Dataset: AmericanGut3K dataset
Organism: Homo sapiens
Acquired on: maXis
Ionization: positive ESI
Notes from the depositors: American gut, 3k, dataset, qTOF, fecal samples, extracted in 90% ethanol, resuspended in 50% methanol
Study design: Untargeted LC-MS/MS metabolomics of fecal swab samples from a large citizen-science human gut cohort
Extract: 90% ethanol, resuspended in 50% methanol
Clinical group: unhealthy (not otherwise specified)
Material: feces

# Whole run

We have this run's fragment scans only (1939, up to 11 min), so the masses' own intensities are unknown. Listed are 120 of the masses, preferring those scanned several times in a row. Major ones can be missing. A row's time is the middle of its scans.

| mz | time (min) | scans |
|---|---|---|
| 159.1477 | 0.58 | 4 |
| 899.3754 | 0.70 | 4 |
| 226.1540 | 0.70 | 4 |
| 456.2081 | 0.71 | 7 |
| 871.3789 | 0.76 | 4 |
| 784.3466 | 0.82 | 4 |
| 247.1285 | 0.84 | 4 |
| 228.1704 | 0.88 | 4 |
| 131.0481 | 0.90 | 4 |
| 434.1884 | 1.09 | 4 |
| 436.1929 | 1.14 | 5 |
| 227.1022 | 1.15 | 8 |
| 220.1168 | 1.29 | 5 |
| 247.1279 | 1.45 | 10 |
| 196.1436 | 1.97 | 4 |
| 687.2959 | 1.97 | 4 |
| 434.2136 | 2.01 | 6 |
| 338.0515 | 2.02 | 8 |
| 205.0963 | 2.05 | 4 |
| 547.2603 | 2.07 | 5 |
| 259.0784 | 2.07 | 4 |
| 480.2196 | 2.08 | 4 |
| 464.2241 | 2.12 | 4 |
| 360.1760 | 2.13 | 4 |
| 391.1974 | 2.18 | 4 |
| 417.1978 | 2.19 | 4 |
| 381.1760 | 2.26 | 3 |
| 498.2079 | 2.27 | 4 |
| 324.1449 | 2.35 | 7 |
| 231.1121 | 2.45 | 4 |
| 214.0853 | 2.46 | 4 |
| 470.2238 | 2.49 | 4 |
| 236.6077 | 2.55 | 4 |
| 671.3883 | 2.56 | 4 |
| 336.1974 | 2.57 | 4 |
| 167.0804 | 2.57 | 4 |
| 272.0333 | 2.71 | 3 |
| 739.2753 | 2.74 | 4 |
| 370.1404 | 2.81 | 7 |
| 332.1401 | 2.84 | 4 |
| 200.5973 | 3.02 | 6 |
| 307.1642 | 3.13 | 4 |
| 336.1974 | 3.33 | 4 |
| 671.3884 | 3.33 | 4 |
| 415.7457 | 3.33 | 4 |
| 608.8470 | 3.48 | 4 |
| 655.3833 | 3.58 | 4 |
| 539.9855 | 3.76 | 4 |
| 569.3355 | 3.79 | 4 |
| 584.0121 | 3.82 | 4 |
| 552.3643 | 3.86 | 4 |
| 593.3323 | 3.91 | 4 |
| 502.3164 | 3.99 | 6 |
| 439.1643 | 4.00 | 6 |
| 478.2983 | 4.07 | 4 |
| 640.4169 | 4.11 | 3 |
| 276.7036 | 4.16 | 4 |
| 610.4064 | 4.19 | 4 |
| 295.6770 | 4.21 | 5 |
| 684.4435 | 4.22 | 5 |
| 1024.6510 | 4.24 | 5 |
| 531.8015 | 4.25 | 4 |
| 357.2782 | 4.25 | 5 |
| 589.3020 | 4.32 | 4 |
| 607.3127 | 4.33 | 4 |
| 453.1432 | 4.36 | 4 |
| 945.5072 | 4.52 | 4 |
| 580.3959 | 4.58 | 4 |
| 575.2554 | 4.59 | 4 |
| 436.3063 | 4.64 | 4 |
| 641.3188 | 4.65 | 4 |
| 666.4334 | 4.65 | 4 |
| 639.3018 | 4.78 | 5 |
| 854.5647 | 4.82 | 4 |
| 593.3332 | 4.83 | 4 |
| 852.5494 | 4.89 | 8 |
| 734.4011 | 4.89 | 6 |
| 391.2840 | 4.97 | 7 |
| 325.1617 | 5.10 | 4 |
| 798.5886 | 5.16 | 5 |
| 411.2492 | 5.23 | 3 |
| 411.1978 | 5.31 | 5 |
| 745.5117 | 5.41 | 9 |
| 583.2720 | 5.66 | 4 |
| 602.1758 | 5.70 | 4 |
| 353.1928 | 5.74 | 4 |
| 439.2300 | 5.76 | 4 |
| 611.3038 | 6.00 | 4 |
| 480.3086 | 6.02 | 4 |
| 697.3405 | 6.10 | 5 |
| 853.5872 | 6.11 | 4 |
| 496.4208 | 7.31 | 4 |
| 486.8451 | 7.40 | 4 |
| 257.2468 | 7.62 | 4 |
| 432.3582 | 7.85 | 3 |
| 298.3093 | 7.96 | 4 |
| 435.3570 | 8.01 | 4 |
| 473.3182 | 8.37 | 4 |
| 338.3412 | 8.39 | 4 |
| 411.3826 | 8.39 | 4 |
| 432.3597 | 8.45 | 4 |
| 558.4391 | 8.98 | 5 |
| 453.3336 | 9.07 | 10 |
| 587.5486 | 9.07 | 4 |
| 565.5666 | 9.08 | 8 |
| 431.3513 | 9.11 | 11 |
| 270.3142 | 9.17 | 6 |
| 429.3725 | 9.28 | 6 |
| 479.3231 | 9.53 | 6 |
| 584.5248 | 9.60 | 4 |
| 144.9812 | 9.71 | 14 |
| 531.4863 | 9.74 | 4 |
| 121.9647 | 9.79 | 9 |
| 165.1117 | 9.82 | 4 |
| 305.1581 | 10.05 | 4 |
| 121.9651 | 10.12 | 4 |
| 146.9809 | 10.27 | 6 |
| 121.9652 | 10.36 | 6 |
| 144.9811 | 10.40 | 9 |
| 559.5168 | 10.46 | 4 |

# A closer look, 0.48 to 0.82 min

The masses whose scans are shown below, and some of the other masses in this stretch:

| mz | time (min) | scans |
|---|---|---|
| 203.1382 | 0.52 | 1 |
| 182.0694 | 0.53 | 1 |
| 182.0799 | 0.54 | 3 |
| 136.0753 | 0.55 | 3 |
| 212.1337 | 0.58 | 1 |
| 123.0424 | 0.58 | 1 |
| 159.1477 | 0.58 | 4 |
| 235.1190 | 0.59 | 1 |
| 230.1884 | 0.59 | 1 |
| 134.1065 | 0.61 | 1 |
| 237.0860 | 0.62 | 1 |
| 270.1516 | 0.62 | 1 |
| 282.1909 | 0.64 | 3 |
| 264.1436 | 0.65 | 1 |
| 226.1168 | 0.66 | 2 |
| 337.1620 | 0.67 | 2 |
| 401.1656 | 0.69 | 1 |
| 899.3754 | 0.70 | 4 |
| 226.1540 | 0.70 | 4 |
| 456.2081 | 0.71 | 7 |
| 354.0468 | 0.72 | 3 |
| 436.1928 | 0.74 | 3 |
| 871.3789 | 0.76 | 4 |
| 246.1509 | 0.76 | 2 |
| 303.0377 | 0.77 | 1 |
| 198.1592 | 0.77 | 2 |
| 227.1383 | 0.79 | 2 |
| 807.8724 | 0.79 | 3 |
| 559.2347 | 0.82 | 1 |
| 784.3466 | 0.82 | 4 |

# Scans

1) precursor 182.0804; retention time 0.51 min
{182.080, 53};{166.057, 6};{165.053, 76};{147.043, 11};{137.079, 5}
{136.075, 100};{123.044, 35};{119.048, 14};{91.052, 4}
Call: Neutral formula C9H11NO3 ([M+H]+); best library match Tyrosine, SMILES NC(Cc1ccc(O)cc1)C(=O)O. Isomers are not excluded.
Assigned peaks:
91.052 C7H7+ loss of C2H5NO3
119.048 C8H7O+ loss of CH5NO2
123.044 C7H7O2+ loss of C2H5NO
136.075 C8H10NO+ loss of CH2O2
147.043 C9H7O2+ loss of H2O + NH3
165.053 C9H9O3+ loss of NH3
182.080 C9H12NO3+ (precursor)

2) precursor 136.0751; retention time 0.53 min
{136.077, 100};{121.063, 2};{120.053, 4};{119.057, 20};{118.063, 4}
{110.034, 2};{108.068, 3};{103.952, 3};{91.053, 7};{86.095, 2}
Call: Mass differences fit CH3NO to 91.053. Low-mass fragments fit 86.095 C5H12N+. Formula: undetermined. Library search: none.

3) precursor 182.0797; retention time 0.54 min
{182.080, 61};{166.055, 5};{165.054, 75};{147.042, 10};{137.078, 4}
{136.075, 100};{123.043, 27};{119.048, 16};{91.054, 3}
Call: [M+H]+, C9H11NO3, NC(Cc1ccc(O)cc1)C(=O)O, Tyrosine [level 2].
Assigned peaks:
91.054 C7H7+ loss of C2H5NO3
119.048 C8H7O+ loss of CH5NO2
123.043 C7H7O2+ loss of C2H5NO
136.075 C8H10NO+ loss of CH2O2
147.042 C9H7O2+ loss of H2O + NH3
165.054 C9H9O3+ loss of NH3
182.080 C9H12NO3+ (precursor)

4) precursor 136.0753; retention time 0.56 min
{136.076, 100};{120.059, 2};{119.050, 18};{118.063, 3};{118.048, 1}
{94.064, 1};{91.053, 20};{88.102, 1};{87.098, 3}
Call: The ion is C8H10NO+. This scan alone may not settle the call.
Assigned peaks:
91.053 C7H7+ loss of CH3NO
94.064 C6H8N+ loss of C2H2O
118.063 C8H8N+ loss of H2O
136.076 C8H10NO+ (precursor)

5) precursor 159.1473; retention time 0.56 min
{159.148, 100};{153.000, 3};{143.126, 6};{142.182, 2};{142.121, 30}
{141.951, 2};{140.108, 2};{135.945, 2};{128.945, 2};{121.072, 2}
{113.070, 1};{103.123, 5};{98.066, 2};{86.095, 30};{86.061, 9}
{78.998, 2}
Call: C8H19N2O+; most likely C8H18N2O as [M+H]+. No structure assigned. This scan alone may not settle the call.
Structure candidates for C8H18N2O [M+H]+, most likely first:
C3:0 Cadaverine, CCC(=O)NCCCCCN, p=14%
something else, p=86%
Assigned peaks:
86.061 C4H8NO+ loss of C4H11N
86.095 C5H12N+ loss of C3H7NO
103.123 C5H15N2+ loss of C3H4O
142.121 C8H16NO+ loss of NH3
159.148 C8H19N2O+ (precursor)

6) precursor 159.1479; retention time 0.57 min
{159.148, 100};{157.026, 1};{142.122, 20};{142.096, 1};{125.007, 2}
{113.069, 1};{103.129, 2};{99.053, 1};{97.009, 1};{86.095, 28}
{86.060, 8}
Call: C3:0 Cadaverine, CCC(=O)NCCCCCN; C8H18N2O, [M+H]+. No standard was run.
Structure candidates for C8H18N2O [M+H]+, most likely first:
C3:0 Cadaverine, CCC(=O)NCCCCCN, p=94%
something else, p=6%
Assigned peaks:
86.060 C4H8NO+ (*CNC(=O)CC)
86.095 C5H12N+ (*CCCCCN)
142.122 C8H16NO+ loss of NH3
159.148 C8H19N2O+ (precursor)

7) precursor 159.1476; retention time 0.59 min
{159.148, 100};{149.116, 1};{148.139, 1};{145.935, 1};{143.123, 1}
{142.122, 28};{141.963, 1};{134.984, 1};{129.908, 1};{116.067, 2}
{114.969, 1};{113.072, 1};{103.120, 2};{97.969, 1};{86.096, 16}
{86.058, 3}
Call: C8H19N2O+; most likely C8H18N2O as [M+H]+. No structure assigned. This scan alone may not settle the call.
Structure candidates for C8H18N2O [M+H]+, most likely first:
C3:0 Cadaverine, CCC(=O)NCCCCCN, p=16%
something else, p=84%
Assigned peaks:
86.096 C5H12N+ loss of C3H7NO
142.122 C8H16NO+ loss of NH3
159.148 C8H19N2O+ (precursor)

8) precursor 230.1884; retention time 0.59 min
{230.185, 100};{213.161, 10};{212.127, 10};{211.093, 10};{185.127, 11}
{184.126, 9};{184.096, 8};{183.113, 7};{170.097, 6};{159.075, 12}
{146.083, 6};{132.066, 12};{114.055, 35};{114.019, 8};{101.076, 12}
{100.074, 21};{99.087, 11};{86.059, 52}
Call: Mass differences fit NH3 to 213.161. Formula: undetermined. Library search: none.

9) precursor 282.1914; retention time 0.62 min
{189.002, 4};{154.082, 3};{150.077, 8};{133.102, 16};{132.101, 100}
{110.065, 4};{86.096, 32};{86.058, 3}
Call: C12H28NO6+; most likely C12H27NO6 as [M+H]+. No structure assigned. This scan alone may not settle the call.
Structure candidates for C12H27NO6 [M+H]+, most likely first:
OCCOCCOCCOCCN(CCO)CCO, p=13%
OCCOCCNCCOCCOCCOCCO, p=5%
something else, p=82%
Assigned peaks:
86.096 C5H12N+
132.101 C6H14NO2+

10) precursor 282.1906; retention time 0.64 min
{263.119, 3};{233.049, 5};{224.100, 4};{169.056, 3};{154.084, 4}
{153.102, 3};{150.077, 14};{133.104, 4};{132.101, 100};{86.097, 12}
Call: C12H28NO6+; most likely C12H27NO6 as [M+H]+. No structure assigned.
Structure candidates for C12H27NO6 [M+H]+, most likely first:
OCCOCCOCCOCCN(CCO)CCO, p=11%
OCCOCCNCCOCCOCCOCCO, p=6%
something else, p=83%
Assigned peaks:
86.097 C5H12N+
132.101 C6H14NO2+

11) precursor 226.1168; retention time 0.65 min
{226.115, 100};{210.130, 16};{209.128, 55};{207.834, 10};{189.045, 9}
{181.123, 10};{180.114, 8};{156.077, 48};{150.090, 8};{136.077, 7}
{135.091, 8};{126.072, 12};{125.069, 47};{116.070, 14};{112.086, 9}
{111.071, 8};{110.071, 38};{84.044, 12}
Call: C10H16N3O3+; most likely C10H15N3O3 as [M+H]+. No structure assigned. This scan alone may not settle the call.
Assigned peaks:
84.044 C4H6NO+
110.071 C5H8N3+
112.086 C5H10N3+
116.070 C5H10NO2+
125.069 C6H9N2O+
135.091 C8H11N2+ loss of C2H5NO3
150.090 C9H12NO+ loss of CH4N2O2
156.077 C6H10N3O2+ loss of C4H6O
180.114 C9H14N3O+ loss of CH2O2
226.115 C10H16N3O3+ (precursor)

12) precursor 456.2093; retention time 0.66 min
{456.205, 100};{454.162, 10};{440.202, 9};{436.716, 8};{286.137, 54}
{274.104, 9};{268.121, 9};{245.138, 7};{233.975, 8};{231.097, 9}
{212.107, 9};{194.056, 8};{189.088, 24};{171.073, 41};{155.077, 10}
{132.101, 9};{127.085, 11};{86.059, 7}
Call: Mass differences fit C12H20O10 to 132.101. Low-mass fragments fit 86.059 C4H8NO+. Formula: undetermined. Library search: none.

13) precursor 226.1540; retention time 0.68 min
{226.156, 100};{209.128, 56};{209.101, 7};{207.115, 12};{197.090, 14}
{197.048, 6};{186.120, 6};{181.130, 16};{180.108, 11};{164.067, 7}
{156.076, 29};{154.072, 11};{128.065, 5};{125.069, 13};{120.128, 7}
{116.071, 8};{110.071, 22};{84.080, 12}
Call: Mass differences fit NH3 to 209.128. Candidate ion formulas, none certain: C11H20N3O2+ 0.96. Top candidate: [M+H]+ of C11H19N3O2. Assuming C11H20N3O2+: fragment formulas: 209.128 C11H17N2O2+, 156.076 C6H10N3O2+, 125.069 C6H9N2O+, 116.071 C5H10NO2+, 110.071 C5H8N3+, 84.080 C5H10N+. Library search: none.

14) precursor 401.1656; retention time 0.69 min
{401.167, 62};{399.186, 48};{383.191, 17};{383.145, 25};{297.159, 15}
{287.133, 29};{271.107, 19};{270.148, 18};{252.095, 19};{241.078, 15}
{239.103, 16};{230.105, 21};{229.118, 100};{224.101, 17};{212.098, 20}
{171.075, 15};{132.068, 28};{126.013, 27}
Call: Formula: undetermined. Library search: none.

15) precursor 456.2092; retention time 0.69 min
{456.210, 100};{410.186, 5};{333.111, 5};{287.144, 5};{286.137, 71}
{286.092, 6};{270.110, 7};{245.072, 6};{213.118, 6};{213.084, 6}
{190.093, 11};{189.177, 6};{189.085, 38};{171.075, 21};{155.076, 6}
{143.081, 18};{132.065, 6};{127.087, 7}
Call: Low-mass fragments fit 132.065 C5H10NO3+. Formula: undetermined. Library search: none.

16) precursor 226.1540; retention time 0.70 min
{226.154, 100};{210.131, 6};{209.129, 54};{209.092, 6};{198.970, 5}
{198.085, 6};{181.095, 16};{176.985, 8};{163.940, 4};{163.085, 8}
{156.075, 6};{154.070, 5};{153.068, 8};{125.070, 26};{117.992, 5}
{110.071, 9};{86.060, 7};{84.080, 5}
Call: Best ion formula, uncertain: C11H20N3O2+.
Assigned peaks:
84.080 C5H10N+
86.060 C4H8NO+
110.071 C5H8N3+
125.070 C6H9N2O+
156.075 C6H10N3O2+ loss of C5H10
163.085 C9H11N2O+
181.095 C9H13N2O2+ loss of C2H7N
209.129 C11H17N2O2+ loss of NH3
226.154 C11H20N3O2+ (precursor)

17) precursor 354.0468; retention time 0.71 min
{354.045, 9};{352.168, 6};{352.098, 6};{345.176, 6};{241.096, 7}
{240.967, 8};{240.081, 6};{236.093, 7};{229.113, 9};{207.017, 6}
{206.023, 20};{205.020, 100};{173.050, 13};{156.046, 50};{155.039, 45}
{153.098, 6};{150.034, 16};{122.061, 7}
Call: [M+H]+ of C8H15N7O3S3, probably Famotidine sulfoxide, NC(N)=Nc1nc(CS(=O)CCC(N)=NS(N)(=O)=O)cs1.
Structure candidates for C8H15N7O3S3 [M+H]+, most likely first:
Famotidine sulfoxide, NC(N)=Nc1nc(CS(=O)CCC(N)=NS(N)(=O)=O)cs1, p=73%
something else, p=27%
Assigned peaks:
205.020 C5H9N4OS2+ (*S(=O)Cc1csc(N=C(N)N)n1)
240.967 C7H5N4S3+
354.045 C8H16N7O3S3+ (precursor)

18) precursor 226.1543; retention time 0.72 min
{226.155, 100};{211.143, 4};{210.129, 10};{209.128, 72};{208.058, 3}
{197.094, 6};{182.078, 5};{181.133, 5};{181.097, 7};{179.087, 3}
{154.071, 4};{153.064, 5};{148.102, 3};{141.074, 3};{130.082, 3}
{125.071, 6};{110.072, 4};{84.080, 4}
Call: Best ion formula, uncertain: C11H20N3O2+.
Assigned peaks:
84.080 C5H10N+
125.071 C6H9N2O+
153.064 C7H9N2O2+ loss of C4H11N
181.097 C9H13N2O2+ loss of C2H7N
181.133 C10H17N2O+ loss of CH3NO
209.128 C11H17N2O2+ loss of NH3
226.155 C11H20N3O2+ (precursor)

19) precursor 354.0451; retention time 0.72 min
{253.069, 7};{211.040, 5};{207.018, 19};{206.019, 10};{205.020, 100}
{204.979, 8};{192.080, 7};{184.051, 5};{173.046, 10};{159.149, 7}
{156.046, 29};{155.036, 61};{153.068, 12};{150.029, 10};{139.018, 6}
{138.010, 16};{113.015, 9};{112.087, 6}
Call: C8H16N7O3S3+; most likely C8H15N7O3S3 as [M+H]+. No structure assigned.
Structure candidates for C8H15N7O3S3 [M+H]+, most likely first:
Famotidine sulfoxide, NC(N)=Nc1nc(CS(=O)CCC(N)=NS(N)(=O)=O)cs1, p=47%
NC(N)=Nc1nc(CSCC(O)C(N)=NS(N)(=O)=O)cs1 (in silico), p=4%
something else, p=49%
Assigned peaks:
112.087 C5H10N3+
138.010 C5H4N3S+
139.018 C2H7N2O3S+
150.029 C6H4N3O2+
153.068 C4H13N2O2S+
155.036 C5H7N4S+
192.080 C6H14N3O2S+
205.020 C5H9N4OS2+

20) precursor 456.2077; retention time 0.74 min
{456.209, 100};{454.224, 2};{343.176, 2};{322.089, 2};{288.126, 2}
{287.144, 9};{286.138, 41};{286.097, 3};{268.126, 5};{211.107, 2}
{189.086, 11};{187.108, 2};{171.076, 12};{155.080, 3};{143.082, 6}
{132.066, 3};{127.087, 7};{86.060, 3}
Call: Low-mass fragments fit 127.087 C6H11N2O+, 86.060 C4H8NO+. Formula: undetermined. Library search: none.

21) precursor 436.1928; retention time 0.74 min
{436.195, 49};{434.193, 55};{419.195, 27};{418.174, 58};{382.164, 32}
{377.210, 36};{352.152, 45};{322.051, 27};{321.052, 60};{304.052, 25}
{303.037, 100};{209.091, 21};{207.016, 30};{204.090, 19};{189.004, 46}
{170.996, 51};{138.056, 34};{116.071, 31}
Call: Low-mass fragments fit 116.071 C5H10NO2+. Formula: undetermined. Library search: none.

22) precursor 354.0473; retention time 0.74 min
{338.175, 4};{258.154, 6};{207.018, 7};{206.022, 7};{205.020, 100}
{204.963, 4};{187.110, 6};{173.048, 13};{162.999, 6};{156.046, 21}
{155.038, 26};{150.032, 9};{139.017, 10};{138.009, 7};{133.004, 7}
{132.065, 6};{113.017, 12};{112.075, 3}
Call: Tentatively Famotidine sulfoxide, NC(N)=Nc1nc(CS(=O)CCC(N)=NS(N)(=O)=O)cs1 (C8H15N7O3S3, [M+H]+).
Structure candidates for C8H15N7O3S3 [M+H]+, most likely first:
Famotidine sulfoxide, NC(N)=Nc1nc(CS(=O)CCC(N)=NS(N)(=O)=O)cs1, p=68%
something else, p=32%
Assigned peaks:
113.017 C4H5N2S+
139.017 C2H7N2O3S+
150.032 C3H8N3O2S+
155.038 C5H7N4S+
162.999 C4H7N2OS2+
173.048 C5H9N4OS+
205.020 C5H9N4OS2+

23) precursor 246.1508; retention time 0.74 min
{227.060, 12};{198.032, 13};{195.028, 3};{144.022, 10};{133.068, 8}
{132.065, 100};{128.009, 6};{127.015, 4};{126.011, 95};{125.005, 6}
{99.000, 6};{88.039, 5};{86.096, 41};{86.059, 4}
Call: Low-mass fragments fit 86.096 C5H12N+. Often a marker: 86.096 (leucine or isoleucine immonium); isomers are possible. Formula: undetermined. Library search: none.

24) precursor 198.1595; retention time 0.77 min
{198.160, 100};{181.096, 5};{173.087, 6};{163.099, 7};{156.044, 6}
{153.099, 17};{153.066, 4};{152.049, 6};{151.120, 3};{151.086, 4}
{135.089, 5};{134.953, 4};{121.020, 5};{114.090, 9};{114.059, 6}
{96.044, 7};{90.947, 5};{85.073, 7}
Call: Best ion formula, uncertain: C10H20N3O+. Another ion of the same compound would help confirm this.

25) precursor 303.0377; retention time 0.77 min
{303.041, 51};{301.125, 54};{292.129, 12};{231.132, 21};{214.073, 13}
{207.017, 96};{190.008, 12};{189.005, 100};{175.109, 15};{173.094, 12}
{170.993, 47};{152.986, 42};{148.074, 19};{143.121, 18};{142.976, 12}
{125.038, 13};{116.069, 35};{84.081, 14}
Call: Low-mass fragments fit 116.069 C5H10NO2+, 84.081 C5H10N+. Formula: undetermined. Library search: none.

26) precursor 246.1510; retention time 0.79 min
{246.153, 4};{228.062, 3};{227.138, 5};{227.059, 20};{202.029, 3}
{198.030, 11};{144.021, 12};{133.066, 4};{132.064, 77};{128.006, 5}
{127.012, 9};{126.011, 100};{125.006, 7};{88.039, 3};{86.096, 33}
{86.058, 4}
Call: Low-mass fragments fit 86.096 C5H12N+. Often a marker: 86.096 (leucine or isoleucine immonium); isomers are possible. Formula: undetermined. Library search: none.

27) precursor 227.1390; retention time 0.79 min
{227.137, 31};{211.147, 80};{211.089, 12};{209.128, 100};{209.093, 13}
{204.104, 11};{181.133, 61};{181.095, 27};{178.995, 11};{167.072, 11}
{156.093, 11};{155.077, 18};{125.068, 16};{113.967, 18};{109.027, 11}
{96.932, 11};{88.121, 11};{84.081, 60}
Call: Best ion formula, uncertain: C11H19N2O3+.
Assigned peaks:
84.081 C5H10N+
109.027 C6H5O2+
181.095 C9H13N2O2+ loss of C2H6O
181.133 C10H17N2O+ loss of CH2O2
209.128 C11H17N2O2+ loss of H2O
227.137 C11H19N2O3+ (precursor)

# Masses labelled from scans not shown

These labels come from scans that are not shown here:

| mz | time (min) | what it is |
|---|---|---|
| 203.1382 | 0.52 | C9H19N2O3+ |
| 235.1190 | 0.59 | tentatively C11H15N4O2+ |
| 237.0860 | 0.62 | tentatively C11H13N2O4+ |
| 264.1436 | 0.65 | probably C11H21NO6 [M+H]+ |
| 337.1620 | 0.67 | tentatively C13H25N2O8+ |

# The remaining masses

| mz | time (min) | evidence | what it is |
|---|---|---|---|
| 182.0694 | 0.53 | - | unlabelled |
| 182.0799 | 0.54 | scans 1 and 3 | putatively Tyrosine, C9H11NO3 [M+H]+ |
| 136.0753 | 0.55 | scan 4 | probably C8H10NO+ |
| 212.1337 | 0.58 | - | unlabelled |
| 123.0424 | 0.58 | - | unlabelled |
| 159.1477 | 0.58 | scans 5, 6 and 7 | C3:0 Cadaverine, C8H18N2O [M+H]+ |
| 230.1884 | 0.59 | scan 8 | unlabelled |
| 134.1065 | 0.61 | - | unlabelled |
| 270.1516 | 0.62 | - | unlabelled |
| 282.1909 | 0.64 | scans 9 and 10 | probably C12H27NO6 [M+H]+ |
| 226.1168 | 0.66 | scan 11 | probably C10H15N3O3 [M+H]+ |
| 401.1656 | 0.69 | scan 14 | unlabelled |
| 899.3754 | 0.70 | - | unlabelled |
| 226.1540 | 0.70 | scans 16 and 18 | tentatively C11H20N3O2+ |
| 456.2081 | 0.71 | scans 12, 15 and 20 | unlabelled |
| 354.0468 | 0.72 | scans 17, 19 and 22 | likely Famotidine sulfoxide, C8H15N7O3S3 [M+H]+ |
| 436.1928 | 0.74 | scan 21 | unlabelled |
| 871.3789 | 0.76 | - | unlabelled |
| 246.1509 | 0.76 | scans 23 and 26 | unlabelled |
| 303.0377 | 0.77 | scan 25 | unlabelled |
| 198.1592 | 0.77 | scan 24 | tentatively C10H20N3O+ |
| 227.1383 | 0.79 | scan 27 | tentatively C11H19N2O3+ |
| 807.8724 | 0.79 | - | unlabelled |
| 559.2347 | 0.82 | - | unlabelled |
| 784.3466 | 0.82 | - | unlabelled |